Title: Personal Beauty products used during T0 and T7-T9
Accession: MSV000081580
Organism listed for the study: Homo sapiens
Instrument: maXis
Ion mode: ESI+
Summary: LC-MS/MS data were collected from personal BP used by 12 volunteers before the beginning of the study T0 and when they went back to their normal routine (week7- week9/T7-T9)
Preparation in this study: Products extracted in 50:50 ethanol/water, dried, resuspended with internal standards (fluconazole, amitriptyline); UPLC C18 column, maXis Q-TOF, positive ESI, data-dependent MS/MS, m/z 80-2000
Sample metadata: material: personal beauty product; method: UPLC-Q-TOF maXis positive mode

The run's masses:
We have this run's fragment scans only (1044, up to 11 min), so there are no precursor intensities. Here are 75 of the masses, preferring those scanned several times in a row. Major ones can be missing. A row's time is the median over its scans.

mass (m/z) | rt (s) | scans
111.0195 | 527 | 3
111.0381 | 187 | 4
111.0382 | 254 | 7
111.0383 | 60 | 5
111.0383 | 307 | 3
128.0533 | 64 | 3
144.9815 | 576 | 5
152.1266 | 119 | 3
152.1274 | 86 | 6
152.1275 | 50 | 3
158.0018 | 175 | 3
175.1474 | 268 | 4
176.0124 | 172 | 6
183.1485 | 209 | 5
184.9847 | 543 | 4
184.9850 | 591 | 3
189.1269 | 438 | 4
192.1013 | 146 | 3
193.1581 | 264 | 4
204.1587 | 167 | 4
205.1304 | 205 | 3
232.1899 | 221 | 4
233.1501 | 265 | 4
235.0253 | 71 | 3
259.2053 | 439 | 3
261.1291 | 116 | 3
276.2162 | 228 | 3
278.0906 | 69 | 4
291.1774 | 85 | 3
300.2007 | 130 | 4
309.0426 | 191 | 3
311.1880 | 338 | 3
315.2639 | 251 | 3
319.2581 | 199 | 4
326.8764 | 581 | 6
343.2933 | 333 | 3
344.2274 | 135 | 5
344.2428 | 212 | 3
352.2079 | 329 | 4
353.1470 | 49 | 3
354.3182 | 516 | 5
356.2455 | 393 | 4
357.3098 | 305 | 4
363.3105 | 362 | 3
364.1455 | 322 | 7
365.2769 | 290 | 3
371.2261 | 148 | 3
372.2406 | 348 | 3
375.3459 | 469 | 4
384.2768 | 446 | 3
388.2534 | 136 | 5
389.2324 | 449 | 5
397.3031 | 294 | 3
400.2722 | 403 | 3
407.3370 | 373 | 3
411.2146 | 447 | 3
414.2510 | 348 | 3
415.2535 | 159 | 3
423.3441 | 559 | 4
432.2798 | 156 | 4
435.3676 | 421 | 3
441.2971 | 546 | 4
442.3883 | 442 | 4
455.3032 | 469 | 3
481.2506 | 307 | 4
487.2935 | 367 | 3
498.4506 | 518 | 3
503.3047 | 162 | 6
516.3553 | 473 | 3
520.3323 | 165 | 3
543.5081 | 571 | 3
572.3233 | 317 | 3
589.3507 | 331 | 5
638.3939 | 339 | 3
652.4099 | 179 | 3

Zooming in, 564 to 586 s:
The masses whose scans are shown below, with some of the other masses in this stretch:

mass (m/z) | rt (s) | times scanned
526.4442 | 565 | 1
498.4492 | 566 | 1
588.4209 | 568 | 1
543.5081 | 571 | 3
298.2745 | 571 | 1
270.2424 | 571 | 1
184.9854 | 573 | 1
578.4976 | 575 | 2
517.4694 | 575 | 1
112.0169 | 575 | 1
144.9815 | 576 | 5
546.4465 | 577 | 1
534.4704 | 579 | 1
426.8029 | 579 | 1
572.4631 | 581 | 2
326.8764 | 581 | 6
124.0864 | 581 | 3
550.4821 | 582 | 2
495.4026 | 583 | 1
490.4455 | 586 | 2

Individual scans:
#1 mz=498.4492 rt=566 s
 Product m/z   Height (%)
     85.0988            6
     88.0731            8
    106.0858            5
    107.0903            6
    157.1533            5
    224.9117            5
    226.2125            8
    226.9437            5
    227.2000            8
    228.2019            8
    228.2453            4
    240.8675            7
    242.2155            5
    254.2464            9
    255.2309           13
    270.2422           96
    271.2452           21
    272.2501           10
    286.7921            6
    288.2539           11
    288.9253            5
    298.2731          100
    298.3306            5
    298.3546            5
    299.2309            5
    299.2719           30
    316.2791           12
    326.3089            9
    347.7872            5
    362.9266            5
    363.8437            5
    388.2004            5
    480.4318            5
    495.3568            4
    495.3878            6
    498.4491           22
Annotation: Ranked ion formulas (unconfirmed): C30H60NO4+ 0.20.

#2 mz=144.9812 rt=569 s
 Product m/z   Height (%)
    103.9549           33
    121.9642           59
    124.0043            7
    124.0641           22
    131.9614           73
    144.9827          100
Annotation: Likely iron adduct ion: FeC3H7NO2+. A better scan would help confirm this.

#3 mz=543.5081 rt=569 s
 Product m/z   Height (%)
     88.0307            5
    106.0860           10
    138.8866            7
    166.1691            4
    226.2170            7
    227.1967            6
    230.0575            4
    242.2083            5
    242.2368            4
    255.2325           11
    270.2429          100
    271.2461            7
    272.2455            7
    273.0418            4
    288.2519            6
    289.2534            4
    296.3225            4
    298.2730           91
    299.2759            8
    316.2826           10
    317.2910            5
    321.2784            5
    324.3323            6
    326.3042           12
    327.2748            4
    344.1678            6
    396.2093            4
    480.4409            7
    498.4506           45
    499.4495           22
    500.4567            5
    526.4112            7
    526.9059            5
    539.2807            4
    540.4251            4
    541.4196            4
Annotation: Ion C32H67N2O4+, likely [M+NH4]+ of C32H63NO4; structure open.
Peak formulas, by exact mass:
- 106.0860 C4H12NO2+
- 226.2170 C14H28NO+
- 255.2325 C16H31O2+
- 270.2429 C16H32NO2+
- 288.2519 C16H34NO3+
- 298.2730 C18H36NO2+
- 316.2826 C18H38NO3+
- 326.3042 C20H40NO2+
- 480.4409 C30H58NO3+
- 498.4506 C30H60NO4+
- 499.4495 C29H59N2O4+

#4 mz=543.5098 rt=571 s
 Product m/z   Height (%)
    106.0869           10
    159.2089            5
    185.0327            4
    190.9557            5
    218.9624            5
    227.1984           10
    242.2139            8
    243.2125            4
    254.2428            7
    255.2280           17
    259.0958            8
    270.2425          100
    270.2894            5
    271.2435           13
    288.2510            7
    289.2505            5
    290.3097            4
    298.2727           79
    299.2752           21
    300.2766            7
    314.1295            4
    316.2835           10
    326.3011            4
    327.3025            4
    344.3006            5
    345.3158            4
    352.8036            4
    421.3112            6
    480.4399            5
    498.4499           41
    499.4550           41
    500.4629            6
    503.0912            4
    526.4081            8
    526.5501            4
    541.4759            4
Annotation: Ion C32H67N2O4+, likely [M+NH4]+ of C32H63NO4; structure open.
Peak formulas, by exact mass:
- 106.0869 C4H12NO2+
- 227.1984 C14H27O2+
- 243.2125 C18H27+
- 270.2425 C16H32NO2+
- 288.2510 C16H34NO3+
- 298.2727 C18H36NO2+
- 316.2835 C18H38NO3+
- 327.3025 C19H39N2O2+
- 480.4399 C30H58NO3+
- 498.4499 C30H60NO4+
- 500.4629 C30H62NO4+

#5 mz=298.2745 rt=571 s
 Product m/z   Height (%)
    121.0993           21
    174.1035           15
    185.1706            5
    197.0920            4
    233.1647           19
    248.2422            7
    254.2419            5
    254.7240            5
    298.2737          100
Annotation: Best ion formula, uncertain: C18H36NO2+.

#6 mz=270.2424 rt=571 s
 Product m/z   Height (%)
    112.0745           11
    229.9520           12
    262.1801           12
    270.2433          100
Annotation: Best ion formula, uncertain: C16H32NO2+.

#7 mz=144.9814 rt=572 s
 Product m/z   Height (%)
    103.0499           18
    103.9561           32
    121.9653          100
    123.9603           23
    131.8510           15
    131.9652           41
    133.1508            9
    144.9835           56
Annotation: Likely inorganic or metal-containing ion.

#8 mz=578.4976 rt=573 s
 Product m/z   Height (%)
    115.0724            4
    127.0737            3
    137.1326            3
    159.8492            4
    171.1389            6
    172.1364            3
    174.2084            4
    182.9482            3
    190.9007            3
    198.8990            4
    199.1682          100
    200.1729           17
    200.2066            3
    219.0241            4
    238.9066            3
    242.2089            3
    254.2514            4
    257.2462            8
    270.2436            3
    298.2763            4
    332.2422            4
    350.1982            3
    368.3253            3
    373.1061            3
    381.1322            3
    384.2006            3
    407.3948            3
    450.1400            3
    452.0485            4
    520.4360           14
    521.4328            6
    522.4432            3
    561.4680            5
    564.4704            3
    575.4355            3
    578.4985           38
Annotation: By mass alone: 171.1389 C10H19O2+. Ranked ion formulas (unconfirmed): C32H68NO7+ 0.39.

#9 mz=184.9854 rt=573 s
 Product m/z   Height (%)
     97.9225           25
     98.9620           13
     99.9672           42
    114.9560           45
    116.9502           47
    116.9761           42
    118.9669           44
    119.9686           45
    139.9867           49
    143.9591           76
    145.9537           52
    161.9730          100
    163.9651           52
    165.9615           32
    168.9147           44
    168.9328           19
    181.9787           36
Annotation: Likely inorganic or metal-containing ion. A better scan would help confirm this.

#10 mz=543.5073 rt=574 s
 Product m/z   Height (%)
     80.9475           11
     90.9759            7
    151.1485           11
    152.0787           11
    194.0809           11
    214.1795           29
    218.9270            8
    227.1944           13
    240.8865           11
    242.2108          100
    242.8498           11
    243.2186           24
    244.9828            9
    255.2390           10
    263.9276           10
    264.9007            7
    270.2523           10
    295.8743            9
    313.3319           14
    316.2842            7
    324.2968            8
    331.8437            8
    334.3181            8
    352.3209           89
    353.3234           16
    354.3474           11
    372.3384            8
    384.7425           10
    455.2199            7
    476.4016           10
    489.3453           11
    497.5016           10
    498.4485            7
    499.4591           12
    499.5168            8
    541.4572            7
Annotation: Ion C32H67N2O4+, likely [M+NH4]+ of C32H63NO4; structure open. A better scan would help confirm this.
Peak formulas, by exact mass:
- 151.1485 C11H19+
- 214.1795 C12H24NO2+
- 242.2108 C14H28NO2+
- 316.2842 C18H38NO3+
- 497.5016 C31H65N2O2+
- 498.4485 C30H60NO4+
- 499.5168 C31H67N2O2+

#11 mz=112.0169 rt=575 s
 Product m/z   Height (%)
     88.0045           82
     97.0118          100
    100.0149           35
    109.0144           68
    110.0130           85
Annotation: Best ion formula, uncertain: CH7NO3P+. A better scan would help confirm this. Much of the strong signal is not assigned to this ion.

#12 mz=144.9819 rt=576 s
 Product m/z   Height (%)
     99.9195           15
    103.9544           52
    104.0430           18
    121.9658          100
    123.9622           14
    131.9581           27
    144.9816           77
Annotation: Likely inorganic or metal-containing ion.

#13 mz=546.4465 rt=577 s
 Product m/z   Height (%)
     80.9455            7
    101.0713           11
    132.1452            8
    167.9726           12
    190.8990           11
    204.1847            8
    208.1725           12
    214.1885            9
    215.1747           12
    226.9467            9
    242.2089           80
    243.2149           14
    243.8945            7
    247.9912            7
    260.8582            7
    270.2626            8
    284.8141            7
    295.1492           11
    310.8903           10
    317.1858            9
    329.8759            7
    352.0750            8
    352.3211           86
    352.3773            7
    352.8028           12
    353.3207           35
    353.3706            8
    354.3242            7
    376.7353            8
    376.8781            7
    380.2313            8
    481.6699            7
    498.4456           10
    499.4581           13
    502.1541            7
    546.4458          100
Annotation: Precursor loses CH4S to 498.4456. By mass alone: 101.0713 C4H9N2O+.

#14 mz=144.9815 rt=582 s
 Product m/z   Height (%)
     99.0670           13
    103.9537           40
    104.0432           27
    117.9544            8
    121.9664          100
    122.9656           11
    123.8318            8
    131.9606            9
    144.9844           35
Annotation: Likely inorganic or metal-containing ion.

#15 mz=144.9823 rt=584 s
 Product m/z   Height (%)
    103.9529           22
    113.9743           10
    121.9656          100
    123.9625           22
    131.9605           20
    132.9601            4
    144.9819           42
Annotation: Likely inorganic or metal-containing ion.

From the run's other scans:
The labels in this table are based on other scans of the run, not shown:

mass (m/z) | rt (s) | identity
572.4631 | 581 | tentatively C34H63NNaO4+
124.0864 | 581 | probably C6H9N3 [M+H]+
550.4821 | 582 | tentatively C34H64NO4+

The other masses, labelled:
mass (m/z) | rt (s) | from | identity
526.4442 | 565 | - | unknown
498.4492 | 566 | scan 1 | unknown
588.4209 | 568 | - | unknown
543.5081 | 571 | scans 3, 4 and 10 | probably C32H63NO4 [M+NH4]+
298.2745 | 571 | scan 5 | tentatively C18H36NO2+
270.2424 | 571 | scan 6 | tentatively C16H32NO2+
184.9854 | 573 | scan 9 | probably an inorganic or metal-containing ion
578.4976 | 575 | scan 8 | unknown
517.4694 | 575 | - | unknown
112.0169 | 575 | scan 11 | tentatively CH7NO3P+ (the spectrum may be mixed)
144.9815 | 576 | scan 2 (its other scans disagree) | probably an iron adduct ion
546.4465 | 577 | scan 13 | unknown
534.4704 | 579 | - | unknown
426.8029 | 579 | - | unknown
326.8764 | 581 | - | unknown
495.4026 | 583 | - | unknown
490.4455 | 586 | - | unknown